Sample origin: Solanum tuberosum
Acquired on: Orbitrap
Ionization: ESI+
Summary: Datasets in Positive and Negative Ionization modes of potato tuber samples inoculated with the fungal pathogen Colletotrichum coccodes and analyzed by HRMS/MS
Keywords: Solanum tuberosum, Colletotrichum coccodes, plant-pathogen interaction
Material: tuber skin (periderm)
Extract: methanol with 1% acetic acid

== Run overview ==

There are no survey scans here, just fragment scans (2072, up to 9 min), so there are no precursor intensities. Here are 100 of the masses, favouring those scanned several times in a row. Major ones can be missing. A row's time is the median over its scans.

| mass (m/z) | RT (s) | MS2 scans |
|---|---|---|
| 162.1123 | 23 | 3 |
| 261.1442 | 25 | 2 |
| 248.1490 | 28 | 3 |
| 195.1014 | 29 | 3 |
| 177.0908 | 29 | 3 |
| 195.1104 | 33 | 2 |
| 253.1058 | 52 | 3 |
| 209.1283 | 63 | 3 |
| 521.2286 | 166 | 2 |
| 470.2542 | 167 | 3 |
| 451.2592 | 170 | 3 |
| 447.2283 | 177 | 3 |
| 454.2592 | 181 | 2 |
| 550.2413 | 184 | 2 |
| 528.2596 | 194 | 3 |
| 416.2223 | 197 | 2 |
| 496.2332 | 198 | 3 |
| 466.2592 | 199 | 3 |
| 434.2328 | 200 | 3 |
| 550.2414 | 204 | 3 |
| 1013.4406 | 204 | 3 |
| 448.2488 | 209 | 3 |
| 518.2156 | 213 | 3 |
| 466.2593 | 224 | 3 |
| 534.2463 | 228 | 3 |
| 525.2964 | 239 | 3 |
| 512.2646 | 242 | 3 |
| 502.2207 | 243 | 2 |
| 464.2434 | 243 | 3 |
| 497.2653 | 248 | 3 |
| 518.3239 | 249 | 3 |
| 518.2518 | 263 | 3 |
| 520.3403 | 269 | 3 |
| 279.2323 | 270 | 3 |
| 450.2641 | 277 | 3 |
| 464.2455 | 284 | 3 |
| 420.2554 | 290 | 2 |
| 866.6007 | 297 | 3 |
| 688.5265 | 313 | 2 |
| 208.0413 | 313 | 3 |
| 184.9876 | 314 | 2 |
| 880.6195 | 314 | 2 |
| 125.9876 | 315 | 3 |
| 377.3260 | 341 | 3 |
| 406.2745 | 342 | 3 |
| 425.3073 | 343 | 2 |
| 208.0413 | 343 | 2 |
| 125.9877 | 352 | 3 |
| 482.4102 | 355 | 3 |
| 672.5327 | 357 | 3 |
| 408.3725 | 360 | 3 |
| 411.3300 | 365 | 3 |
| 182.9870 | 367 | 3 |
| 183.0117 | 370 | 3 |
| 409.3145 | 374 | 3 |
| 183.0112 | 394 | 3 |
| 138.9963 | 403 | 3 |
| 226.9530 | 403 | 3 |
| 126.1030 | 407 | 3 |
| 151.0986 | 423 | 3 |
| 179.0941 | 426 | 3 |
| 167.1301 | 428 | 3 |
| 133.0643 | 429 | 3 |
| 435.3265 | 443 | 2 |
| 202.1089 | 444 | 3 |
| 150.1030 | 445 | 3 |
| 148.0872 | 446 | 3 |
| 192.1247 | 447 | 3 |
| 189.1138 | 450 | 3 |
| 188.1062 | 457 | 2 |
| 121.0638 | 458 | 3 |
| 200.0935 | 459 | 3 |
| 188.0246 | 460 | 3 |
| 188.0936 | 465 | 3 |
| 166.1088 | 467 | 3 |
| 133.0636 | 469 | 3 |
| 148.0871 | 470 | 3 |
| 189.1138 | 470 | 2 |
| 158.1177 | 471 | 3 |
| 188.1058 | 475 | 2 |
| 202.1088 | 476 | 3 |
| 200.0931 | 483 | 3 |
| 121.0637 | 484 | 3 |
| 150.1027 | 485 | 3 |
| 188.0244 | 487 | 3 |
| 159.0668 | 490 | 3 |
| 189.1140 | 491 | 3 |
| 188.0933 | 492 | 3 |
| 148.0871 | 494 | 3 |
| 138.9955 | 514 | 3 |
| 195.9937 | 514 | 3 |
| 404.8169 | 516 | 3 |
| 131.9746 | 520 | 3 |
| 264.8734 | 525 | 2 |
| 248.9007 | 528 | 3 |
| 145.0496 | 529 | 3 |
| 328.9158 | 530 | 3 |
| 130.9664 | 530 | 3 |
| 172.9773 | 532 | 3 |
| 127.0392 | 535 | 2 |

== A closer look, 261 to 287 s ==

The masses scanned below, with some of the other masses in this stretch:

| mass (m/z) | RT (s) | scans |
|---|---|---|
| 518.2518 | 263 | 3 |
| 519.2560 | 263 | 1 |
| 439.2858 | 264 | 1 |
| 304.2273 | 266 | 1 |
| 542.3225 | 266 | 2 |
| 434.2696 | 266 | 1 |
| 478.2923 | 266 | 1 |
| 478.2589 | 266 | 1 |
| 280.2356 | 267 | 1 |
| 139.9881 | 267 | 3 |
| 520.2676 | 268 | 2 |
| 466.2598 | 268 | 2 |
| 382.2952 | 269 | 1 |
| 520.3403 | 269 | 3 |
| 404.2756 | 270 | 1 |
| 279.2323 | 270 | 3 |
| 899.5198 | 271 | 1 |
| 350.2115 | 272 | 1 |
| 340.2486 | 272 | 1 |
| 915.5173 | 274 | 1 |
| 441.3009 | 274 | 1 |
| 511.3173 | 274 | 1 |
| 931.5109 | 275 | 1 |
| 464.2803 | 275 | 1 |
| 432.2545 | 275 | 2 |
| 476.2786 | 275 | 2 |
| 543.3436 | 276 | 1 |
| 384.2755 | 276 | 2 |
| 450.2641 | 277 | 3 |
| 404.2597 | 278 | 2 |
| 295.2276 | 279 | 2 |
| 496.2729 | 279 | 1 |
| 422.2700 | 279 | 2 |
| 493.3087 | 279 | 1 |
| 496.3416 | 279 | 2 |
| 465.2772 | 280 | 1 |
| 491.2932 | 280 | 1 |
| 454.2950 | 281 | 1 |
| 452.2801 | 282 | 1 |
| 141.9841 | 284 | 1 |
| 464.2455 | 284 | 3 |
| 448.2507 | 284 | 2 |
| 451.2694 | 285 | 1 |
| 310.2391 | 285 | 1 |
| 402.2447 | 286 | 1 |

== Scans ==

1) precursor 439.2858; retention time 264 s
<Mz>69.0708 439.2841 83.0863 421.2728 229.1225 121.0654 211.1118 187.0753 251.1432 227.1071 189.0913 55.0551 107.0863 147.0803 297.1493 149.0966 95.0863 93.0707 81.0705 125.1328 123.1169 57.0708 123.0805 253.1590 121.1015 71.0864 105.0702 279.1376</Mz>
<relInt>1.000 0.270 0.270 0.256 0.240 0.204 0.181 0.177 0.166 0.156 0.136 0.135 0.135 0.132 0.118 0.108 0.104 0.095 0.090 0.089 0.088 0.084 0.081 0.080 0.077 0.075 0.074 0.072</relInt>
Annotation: Composition C28H39O4+; not identified further.

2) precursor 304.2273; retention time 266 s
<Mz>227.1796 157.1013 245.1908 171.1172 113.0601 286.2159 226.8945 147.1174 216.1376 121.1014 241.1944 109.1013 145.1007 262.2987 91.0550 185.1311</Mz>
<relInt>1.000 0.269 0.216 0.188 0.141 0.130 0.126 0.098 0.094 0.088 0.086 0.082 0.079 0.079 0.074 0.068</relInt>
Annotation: Composition C19H30NO2+; not identified further.

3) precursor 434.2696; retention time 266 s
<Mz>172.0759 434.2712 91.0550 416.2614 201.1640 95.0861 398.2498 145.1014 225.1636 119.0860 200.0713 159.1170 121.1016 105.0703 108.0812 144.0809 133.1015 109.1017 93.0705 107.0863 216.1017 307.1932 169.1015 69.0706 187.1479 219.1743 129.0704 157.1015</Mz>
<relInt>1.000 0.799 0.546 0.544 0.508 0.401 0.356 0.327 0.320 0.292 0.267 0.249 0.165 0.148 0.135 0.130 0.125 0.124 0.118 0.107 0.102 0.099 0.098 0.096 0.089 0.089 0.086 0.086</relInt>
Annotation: Composition C28H36NO3+; not identified further.

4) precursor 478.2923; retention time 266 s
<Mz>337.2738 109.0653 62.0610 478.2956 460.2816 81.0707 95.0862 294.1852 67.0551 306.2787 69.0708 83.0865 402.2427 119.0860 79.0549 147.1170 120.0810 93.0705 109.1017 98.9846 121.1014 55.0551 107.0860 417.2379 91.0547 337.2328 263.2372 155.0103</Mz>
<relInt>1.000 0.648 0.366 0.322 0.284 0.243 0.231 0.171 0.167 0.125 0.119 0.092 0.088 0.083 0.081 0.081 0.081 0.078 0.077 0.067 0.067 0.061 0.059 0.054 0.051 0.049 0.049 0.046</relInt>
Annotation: [M+H]+ of LPE 18:2, C23H44NO7P (rule-based lipid annotation).

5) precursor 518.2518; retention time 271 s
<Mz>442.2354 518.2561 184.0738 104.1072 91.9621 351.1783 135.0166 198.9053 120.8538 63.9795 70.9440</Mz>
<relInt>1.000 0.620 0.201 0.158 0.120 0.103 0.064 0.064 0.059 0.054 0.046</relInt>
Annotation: Tentative composition C29H37NNaO6+. This ion alone may not settle the call.

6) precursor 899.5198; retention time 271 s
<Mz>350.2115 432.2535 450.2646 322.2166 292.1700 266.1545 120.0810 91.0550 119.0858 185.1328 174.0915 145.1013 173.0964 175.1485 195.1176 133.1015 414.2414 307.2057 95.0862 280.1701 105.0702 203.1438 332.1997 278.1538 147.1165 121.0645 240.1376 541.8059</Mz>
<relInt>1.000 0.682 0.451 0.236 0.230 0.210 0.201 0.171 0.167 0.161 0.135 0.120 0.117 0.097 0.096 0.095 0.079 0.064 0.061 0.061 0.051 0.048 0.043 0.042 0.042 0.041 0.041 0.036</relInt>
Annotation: Composition C56H71N2O8+; not identified further.

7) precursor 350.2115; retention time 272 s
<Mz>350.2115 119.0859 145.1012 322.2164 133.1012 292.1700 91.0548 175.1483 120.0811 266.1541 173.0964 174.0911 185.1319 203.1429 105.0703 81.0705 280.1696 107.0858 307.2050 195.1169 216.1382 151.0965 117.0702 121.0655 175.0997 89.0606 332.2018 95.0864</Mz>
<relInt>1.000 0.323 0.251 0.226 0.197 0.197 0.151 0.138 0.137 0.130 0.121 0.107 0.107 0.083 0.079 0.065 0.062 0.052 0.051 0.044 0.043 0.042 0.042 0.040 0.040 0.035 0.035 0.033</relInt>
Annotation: Composition C23H28NO2+; not identified further.

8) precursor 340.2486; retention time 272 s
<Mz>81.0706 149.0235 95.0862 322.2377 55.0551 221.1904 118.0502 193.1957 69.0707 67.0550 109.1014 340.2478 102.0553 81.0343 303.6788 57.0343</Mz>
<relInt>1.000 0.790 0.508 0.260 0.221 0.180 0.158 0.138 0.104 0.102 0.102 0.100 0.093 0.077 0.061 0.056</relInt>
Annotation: C19H34NO4+; most likely C19H33NO4 as [M+H]+. No structure assigned.
Candidates for C19H33NO4 [M+H]+, with the chance of each: 3-oxo-N-(2-oxooxolan-3-yl)pentadecanamide, CCCCCCCCCCCCC(=O)CC(=O)NC1CCOC1=O, p=0.05; other, p=0.95

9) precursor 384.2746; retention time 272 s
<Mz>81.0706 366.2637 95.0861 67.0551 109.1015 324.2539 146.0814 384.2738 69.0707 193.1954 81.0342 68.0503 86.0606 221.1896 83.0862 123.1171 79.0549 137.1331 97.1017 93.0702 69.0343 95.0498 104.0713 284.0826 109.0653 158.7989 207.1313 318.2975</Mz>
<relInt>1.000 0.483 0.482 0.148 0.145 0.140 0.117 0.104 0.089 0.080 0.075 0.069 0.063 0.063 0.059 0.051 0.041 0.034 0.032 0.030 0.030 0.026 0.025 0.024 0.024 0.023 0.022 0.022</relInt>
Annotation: C21H38NO5+; most likely C21H37NO5 as [M+H]+. No structure assigned.

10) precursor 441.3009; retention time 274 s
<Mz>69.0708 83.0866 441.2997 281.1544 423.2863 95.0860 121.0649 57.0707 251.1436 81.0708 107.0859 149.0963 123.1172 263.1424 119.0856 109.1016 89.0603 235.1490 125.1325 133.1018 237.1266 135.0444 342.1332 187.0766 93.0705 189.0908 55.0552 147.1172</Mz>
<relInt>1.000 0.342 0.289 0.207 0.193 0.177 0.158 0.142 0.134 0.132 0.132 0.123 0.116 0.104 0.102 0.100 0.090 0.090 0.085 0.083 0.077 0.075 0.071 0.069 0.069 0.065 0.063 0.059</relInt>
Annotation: Composition C28H41O4+; not identified further.

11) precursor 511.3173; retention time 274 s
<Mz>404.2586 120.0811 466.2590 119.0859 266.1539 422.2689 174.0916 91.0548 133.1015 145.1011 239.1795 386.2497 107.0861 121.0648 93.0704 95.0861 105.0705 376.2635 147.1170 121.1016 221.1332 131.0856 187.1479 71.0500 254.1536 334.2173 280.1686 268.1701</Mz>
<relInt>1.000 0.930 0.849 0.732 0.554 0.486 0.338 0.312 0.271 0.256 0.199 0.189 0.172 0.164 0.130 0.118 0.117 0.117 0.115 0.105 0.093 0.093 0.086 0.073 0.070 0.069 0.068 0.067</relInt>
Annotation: Composition C30H43N2O5+; not identified further.

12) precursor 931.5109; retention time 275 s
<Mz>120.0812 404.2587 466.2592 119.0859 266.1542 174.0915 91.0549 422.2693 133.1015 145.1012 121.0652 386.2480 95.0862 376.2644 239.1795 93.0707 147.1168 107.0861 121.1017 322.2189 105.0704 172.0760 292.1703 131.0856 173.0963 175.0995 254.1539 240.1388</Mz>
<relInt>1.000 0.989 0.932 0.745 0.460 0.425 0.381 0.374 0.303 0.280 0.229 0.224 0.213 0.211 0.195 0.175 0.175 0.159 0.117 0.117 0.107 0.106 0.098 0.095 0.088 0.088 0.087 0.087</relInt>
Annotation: Composition C56H71N2O10+; not identified further. This ion alone may not settle the call.

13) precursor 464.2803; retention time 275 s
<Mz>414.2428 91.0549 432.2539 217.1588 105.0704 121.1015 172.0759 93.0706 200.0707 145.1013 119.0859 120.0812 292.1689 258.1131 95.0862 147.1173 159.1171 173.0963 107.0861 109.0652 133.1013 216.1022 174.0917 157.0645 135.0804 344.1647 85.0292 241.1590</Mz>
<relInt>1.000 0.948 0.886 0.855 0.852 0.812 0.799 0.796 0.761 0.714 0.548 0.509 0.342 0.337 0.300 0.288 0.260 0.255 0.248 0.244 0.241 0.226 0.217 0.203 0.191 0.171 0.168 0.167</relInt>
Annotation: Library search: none. Formula candidates: C29H38NO4+, score 0.48. Precursor loses CH4O to 432.2539. By mass alone: 145.1013 C11H13+, 121.1015 C9H13+, 105.0704 C8H9+, 93.0706 C7H9+, 91.0549 C7H7+. Possible markers: 91.0549 (benzyl or tropylium).

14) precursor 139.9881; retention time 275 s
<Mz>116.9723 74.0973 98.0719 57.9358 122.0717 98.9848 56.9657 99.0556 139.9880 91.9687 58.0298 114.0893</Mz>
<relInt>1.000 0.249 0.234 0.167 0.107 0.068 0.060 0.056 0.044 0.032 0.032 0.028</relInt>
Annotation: Likely inorganic or metal-containing ion. A better scan would help confirm this.

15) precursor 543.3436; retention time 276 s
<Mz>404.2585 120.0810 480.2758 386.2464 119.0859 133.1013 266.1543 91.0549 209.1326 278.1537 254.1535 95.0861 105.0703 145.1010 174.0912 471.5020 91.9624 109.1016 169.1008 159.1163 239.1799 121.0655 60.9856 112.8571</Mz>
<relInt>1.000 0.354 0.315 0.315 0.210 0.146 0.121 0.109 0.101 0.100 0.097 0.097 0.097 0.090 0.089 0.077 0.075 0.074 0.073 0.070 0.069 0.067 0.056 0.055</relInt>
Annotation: Tentative composition C31H47N2O6+.

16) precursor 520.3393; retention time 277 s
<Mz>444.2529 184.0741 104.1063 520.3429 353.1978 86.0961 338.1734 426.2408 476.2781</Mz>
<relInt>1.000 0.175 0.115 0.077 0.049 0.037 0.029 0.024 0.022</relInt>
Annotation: Tentative composition C26H51NO7P+. Much of the strong signal is not assigned to this ion.

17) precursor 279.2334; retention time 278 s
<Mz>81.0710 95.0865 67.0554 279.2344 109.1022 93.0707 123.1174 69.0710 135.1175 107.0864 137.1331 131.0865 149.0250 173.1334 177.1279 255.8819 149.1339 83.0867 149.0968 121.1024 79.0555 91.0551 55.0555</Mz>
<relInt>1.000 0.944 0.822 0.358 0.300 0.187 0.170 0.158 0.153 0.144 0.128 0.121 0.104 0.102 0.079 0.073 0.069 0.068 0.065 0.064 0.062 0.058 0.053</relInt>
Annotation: Likely the lipid FA 18:3 (C18H30O2, [M+H]+).

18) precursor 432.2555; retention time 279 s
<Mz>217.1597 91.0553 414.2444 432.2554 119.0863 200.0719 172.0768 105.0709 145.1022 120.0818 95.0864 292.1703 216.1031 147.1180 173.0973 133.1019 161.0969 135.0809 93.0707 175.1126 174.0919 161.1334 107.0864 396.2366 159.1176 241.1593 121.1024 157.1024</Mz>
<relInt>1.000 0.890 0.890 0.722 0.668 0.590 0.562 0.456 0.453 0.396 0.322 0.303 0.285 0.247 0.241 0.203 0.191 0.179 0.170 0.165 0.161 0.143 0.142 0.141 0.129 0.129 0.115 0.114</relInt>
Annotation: Composition C28H34NO3+; not identified further.

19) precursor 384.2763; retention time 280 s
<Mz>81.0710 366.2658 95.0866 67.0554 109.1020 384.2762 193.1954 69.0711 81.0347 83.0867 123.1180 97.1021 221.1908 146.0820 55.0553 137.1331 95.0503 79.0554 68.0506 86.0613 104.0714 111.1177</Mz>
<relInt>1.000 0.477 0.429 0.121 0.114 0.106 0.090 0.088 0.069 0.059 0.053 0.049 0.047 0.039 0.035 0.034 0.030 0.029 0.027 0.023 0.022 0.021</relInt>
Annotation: C21H38NO5+; most likely C21H37NO5 as [M+H]+. No structure assigned.

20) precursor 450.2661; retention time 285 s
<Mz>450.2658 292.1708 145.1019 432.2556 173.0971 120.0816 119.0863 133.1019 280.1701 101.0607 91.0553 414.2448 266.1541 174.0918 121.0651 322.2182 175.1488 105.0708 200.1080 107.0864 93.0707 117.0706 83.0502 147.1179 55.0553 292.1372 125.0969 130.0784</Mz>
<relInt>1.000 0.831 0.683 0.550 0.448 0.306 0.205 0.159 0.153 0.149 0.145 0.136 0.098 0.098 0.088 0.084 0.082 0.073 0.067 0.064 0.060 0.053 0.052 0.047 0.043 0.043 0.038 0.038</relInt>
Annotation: Composition C28H36NO4+; not identified further.

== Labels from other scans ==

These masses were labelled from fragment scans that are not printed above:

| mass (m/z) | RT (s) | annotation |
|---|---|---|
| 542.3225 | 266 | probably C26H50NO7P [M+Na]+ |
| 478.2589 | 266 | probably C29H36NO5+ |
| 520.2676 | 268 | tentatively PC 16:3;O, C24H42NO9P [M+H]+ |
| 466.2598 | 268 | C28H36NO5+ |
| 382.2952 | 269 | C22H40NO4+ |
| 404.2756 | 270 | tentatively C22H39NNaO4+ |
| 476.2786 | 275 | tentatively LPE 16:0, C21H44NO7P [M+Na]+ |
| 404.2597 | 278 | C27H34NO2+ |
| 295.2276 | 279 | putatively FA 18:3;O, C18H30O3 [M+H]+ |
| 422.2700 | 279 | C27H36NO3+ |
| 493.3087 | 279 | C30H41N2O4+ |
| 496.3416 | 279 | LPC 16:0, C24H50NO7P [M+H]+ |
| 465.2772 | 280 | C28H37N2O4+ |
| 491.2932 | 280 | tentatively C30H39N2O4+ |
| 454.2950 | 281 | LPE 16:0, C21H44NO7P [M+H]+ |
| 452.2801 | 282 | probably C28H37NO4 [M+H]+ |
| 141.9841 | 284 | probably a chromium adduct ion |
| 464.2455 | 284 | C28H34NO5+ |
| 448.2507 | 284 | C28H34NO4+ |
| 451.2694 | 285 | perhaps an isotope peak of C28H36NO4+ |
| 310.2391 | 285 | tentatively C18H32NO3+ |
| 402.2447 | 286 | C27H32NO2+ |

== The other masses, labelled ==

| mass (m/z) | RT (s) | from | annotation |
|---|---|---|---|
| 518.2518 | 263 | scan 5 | tentatively C29H37NNaO6+ |
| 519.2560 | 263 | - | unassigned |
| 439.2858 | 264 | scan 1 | C28H39O4+ |
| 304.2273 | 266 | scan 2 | C19H30NO2+ |
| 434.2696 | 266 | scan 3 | C28H36NO3+ |
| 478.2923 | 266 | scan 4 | LPE 18:2, C23H44NO7P [M+H]+ |
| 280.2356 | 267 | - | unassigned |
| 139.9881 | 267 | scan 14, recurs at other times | probably an inorganic or metal-containing ion (perhaps background, or a peak's tail) |
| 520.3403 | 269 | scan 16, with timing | probably [M+H]+ of the molecule that gives 542.3225 (C26H50NO7P) |
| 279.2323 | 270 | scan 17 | likely FA 18:3, C18H30O2 [M+H]+ |
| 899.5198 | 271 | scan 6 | C56H71N2O8+ |
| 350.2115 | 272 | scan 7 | C23H28NO2+ |
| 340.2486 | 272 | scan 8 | probably C19H33NO4 [M+H]+ |
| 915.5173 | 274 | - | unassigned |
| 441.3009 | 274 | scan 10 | C28H41O4+ |
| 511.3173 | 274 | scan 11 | C30H43N2O5+ |
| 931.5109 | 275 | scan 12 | probably C56H71N2O10+ |
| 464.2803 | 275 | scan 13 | unassigned |
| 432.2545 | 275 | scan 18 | C28H34NO3+ |
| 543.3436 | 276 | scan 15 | tentatively C31H47N2O6+ |
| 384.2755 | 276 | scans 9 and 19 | probably C21H37NO5 [M+H]+ |
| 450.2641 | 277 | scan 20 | C28H36NO4+ |
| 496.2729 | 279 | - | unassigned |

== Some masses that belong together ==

- At 266 s, 2 masses probably come from one molecule, C26H50NO7P: 542.3225 [M+Na]+ and 520.3403 [M+H]+.